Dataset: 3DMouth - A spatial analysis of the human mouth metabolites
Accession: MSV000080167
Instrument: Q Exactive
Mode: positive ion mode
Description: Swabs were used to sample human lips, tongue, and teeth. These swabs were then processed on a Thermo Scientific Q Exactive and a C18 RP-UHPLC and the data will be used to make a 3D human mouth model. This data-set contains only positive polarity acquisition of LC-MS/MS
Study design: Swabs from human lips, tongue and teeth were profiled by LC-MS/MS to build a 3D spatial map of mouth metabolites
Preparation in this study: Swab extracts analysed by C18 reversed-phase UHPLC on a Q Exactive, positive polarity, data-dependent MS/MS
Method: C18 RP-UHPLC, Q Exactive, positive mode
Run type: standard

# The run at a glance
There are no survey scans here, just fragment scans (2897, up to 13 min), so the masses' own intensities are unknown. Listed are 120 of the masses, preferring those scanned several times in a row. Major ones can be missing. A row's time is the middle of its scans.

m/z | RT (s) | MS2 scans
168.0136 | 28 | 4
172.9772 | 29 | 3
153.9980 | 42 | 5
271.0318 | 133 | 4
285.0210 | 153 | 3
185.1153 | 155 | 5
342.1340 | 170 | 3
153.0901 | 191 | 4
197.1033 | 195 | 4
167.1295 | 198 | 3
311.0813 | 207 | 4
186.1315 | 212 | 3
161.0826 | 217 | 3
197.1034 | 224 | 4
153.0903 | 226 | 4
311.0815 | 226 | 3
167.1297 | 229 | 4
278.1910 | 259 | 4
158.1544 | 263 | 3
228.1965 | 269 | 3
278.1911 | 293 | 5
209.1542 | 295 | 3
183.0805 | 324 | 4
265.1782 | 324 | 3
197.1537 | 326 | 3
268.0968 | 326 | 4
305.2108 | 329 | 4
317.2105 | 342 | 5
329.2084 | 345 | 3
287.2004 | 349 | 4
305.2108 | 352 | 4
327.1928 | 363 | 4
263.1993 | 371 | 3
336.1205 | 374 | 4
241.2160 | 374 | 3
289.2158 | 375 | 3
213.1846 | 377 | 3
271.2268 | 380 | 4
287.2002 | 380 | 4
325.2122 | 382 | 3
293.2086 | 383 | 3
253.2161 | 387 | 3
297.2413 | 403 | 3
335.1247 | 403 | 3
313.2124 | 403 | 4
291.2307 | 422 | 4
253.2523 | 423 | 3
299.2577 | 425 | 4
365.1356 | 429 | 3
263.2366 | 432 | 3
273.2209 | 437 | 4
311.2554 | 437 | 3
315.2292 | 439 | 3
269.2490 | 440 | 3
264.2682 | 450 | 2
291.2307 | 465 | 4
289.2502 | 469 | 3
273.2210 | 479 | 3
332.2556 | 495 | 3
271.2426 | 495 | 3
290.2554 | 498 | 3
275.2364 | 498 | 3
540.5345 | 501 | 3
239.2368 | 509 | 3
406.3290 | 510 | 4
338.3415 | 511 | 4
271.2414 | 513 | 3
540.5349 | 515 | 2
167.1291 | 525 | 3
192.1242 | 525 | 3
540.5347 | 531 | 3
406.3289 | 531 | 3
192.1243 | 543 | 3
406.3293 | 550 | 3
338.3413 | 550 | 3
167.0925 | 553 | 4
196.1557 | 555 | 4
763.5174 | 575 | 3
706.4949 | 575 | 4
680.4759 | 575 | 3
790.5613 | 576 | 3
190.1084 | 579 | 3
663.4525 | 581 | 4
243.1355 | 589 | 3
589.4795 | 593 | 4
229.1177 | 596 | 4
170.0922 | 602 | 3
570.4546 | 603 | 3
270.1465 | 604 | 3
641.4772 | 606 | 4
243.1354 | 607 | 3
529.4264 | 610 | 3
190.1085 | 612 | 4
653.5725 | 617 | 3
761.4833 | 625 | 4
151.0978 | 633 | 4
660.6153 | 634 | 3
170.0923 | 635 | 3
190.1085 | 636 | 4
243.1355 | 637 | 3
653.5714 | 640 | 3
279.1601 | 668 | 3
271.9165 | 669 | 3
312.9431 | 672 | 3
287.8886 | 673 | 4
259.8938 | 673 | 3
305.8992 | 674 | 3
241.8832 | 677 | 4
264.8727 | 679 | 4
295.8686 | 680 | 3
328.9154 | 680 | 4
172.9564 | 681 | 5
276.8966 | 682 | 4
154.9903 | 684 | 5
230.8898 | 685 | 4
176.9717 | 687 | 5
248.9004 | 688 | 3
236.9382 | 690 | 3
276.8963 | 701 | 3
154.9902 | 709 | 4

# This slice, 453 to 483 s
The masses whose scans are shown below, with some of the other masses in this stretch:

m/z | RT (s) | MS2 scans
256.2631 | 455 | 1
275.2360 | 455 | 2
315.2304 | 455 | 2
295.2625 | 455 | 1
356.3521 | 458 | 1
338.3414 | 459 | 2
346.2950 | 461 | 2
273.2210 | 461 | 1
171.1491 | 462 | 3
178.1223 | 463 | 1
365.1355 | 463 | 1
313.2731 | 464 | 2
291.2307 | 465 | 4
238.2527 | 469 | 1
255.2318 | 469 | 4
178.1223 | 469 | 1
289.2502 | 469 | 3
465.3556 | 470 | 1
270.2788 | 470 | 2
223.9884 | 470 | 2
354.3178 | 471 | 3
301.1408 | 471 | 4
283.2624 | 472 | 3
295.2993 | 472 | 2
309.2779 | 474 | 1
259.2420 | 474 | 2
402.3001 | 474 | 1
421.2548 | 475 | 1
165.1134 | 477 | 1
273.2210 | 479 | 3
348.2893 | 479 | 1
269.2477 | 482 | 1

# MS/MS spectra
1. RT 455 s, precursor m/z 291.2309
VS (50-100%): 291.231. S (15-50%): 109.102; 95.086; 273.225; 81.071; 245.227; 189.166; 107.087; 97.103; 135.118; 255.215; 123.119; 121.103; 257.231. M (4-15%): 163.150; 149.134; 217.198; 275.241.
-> Precursor loses CH2O2 to 245.227. Low-mass fragments fit 109.102 C8H13+, 95.086 C7H11+, 81.071 C6H9+. No formula scored well. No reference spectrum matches.

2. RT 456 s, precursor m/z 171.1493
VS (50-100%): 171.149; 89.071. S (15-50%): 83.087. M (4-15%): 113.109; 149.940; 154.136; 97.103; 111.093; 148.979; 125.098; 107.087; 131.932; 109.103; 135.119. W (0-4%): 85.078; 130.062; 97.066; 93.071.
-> Ion formula probably C9H19N2O+.
Fragment ions:
  171.149 C9H19N2O+ (precursor)
  93.071 C7H9+
  89.071 C3H9N2O+

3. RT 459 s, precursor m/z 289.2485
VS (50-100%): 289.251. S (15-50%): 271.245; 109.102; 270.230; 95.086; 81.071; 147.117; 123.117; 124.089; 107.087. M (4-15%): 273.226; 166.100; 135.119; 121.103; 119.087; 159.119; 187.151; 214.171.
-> Low-mass fragments fit 123.117 C9H15+. No formula scored well. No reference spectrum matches.

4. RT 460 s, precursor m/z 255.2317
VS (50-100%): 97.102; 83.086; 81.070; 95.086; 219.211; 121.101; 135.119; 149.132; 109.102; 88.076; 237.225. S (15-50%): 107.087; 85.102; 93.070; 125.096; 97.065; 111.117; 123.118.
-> The ion is C16H31O2+. Class: Fatty Acyls.
Fragment ions:
  219.211 C16H27+
  125.096 C8H13O+
  121.101 C9H13+
  111.117 C8H15+
  109.102 C8H13+
  97.102 C7H13+
  97.065 C6H9O+
  95.086 C7H11+
  93.070 C7H9+
  85.102 C6H13+
  83.086 C6H11+
  81.070 C6H9+

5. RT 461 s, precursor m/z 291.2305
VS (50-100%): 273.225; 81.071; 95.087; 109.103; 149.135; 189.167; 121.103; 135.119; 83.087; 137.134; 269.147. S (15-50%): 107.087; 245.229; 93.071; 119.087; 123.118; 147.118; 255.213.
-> Low-mass fragments fit 123.118 C9H15+. No formula scored well. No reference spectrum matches.

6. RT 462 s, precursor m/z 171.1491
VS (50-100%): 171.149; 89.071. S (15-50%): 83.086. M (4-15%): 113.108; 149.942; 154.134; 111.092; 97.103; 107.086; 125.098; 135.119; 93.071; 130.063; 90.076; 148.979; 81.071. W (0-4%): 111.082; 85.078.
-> Ion C9H19N2O+, likely [M+H]+ of C9H18N2O; structure open.
Fragment ions:
  171.149 C9H19N2O+ (precursor)
  113.108 C6H13N2+
  111.092 C6H11N2+
  111.082 C7H11O+
  107.086 C8H11+
  89.071 C3H9N2O+
  83.086 C6H11+

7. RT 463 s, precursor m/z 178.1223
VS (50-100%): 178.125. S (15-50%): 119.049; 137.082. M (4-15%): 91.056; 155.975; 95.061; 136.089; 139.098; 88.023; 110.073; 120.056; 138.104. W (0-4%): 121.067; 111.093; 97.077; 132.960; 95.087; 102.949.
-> Precursor loses C3H9N to 119.049. Low-mass fragments fit 139.098 C6H11N4+, 120.056 C6H6N3+. No formula scored well. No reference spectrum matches.

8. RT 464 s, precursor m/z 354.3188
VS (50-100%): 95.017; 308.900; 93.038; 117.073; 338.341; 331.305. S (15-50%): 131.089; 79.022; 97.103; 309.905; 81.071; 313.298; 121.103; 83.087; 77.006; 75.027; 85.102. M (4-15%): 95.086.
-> Low-mass fragments fit 95.086 C7H11+, 85.102 C6H13+. No formula scored well. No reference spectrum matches.

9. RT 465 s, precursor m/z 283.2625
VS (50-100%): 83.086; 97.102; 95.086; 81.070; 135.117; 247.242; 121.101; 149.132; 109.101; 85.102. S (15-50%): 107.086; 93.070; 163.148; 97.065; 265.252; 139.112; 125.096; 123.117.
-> Ion C18H35O2+, likely [M+H]+ of C18H34O2; structure open. Class: Fatty Acyls.
Fragment ions:
  149.132 C11H17+
  139.112 C9H15O+
  135.117 C10H15+
  125.096 C8H13O+
  123.117 C9H15+
  121.101 C9H13+
  109.101 C8H13+
  107.086 C8H11+
  97.102 C7H13+
  97.065 C6H9O+
  95.086 C7H11+
  93.070 C7H9+
  85.102 C6H13+
  83.086 C6H11+
  81.070 C6H9+

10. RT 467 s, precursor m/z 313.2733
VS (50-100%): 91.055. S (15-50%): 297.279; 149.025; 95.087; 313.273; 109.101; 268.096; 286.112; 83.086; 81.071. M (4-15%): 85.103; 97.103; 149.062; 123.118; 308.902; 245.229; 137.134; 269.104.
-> Ion formula probably C19H37O3+. A better scan would help confirm this.

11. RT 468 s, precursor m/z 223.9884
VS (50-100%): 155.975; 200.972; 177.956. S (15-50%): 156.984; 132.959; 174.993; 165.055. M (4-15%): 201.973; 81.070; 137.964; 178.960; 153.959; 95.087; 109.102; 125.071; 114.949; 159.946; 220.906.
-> Likely inorganic or metal-containing ion.

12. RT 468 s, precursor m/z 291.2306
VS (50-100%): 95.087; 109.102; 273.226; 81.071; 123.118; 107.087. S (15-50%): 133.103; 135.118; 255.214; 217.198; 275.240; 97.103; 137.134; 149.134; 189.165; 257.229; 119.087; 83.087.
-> Low-mass fragments fit 109.102 C8H13+. No formula scored well. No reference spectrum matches.

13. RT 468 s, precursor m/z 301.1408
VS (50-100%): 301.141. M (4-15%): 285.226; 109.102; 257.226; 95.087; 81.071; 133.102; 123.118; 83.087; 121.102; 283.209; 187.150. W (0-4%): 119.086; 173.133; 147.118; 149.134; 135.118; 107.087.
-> The ion is C16H22NaO4+. This ion alone may not settle the call.

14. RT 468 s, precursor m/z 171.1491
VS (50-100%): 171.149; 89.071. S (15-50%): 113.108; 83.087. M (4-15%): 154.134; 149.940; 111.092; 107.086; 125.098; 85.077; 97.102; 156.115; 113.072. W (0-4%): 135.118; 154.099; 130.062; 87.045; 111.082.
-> Ion C9H19N2O+, likely [M+H]+ of C9H18N2O; structure open.
Fragment ions:
  171.149 C9H19N2O+ (precursor)
  113.108 C6H13N2+
  113.072 C5H9N2O+
  111.092 C6H11N2+
  111.082 C7H11O+
  107.086 C8H11+
  97.102 C7H13+
  89.071 C3H9N2O+

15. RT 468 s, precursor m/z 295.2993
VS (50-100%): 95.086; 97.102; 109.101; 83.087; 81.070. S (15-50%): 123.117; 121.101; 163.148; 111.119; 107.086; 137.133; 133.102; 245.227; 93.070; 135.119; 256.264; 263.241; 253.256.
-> Ion C20H39O+, likely [M+H]+ of C20H38O; structure open.
Fragment ions:
  137.133 C10H17+
  123.117 C9H15+
  121.101 C9H13+
  109.101 C8H13+
  107.086 C8H11+
  97.102 C7H13+
  95.086 C7H11+
  93.070 C7H9+
  81.070 C6H9+

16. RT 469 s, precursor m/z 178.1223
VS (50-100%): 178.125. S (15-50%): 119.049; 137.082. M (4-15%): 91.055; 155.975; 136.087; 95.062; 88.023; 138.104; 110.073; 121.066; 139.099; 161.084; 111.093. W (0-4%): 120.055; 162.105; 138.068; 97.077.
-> Precursor loses C3H9N to 119.049. Low-mass fragments fit 136.087 C7H10N3+, 91.055 C7H7+. Commonly read as 91.055 (benzyl or tropylium), though other structures fit. No formula scored well. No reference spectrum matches.

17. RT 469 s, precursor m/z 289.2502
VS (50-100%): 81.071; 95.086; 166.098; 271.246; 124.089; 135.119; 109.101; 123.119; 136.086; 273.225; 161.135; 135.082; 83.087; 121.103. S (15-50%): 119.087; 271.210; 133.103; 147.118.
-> Low-mass fragments fit 109.101 C8H13+, 95.086 C7H11+. No formula scored well. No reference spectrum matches.

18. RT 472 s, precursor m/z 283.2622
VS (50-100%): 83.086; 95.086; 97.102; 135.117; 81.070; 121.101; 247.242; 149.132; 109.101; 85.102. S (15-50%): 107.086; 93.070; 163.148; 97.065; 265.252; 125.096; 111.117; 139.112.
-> The ion is C18H35O2+.
Fragment ions:
  149.132 C11H17+
  139.112 C9H15O+
  135.117 C10H15+
  125.096 C8H13O+
  121.101 C9H13+
  111.117 C8H15+
  109.101 C8H13+
  107.086 C8H11+
  97.102 C7H13+
  97.065 C6H9O+
  95.086 C7H11+
  93.070 C7H9+
  85.102 C6H13+
  83.086 C6H11+
  81.070 C6H9+

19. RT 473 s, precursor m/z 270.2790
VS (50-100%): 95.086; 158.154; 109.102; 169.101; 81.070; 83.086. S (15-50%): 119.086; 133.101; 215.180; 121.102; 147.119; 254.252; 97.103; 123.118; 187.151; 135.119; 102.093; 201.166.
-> Low-mass fragments fit 158.154 C9H20NO+, 83.086 C6H11+. Ranked ion formulas (unconfirmed): C17H36NO+ 0.48. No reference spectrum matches.

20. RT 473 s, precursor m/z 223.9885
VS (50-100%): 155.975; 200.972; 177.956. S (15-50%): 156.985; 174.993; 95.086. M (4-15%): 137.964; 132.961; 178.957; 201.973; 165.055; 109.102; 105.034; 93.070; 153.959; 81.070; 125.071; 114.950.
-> Likely inorganic or metal-containing ion.

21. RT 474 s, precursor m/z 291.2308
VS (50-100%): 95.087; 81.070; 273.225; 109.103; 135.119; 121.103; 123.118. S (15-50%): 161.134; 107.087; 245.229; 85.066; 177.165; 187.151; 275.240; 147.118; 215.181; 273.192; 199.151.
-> Low-mass fragments fit 81.070 C6H9+. No formula scored well. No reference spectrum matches.

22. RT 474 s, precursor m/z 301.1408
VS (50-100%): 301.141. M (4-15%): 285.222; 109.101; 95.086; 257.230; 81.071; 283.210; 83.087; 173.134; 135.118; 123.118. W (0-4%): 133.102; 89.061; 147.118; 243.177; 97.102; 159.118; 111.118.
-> The ion is C16H22NaO4+. This ion alone may not settle the call.

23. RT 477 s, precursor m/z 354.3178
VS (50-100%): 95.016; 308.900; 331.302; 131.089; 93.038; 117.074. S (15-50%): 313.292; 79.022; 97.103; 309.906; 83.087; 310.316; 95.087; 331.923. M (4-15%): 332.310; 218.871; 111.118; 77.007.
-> Low-mass fragments fit 111.118 C8H15+. No formula scored well. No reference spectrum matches.

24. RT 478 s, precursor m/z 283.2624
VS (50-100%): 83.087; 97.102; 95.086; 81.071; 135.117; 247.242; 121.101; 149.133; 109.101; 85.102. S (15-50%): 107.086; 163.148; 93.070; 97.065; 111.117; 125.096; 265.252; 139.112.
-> The ion is C18H35O2+.
Fragment ions:
  149.133 C11H17+
  139.112 C9H15O+
  135.117 C10H15+
  125.096 C8H13O+
  121.101 C9H13+
  111.117 C8H15+
  109.101 C8H13+
  107.086 C8H11+
  97.102 C7H13+
  97.065 C6H9O+
  95.086 C7H11+
  93.070 C7H9+
  85.102 C6H13+

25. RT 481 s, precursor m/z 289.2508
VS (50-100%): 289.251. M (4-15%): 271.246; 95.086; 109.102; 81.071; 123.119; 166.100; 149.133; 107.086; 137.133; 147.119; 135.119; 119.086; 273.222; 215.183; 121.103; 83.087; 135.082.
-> The ion is C18H34NaO+. This ion alone may not settle the call.

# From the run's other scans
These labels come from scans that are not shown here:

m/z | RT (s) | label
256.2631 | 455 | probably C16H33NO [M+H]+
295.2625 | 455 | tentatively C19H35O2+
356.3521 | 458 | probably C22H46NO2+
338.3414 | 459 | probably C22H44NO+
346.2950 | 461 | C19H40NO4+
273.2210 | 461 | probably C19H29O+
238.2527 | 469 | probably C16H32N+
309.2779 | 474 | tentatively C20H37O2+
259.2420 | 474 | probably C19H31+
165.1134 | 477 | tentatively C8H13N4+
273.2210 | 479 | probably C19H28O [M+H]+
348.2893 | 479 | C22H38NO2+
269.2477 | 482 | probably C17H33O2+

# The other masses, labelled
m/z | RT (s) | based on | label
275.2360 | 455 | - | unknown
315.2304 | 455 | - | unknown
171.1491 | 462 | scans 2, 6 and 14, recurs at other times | probably C9H18N2O [M+H]+ (perhaps background, or a peak's tail)
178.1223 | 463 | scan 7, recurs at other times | unknown (perhaps background, or a peak's tail)
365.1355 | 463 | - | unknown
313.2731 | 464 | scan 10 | tentatively C19H37O3+
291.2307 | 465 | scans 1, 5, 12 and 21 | unknown
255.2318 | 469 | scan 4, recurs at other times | C16H31O2+ (perhaps background, or a peak's tail)
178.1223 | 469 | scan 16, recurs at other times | unknown (perhaps background, or a peak's tail)
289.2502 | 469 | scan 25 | probably C18H34NaO+
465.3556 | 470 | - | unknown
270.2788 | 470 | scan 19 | unknown
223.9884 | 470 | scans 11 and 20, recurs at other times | probably an inorganic or metal-containing ion (perhaps background, or a peak's tail)
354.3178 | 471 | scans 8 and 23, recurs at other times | unknown (perhaps background, or a peak's tail)
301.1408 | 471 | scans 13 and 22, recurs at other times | probably C16H22NaO4+ (perhaps background, or a peak's tail)
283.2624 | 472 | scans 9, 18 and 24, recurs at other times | probably C18H34O2 [M+H]+ (perhaps background, or a peak's tail)
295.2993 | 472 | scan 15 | probably C20H38O [M+H]+
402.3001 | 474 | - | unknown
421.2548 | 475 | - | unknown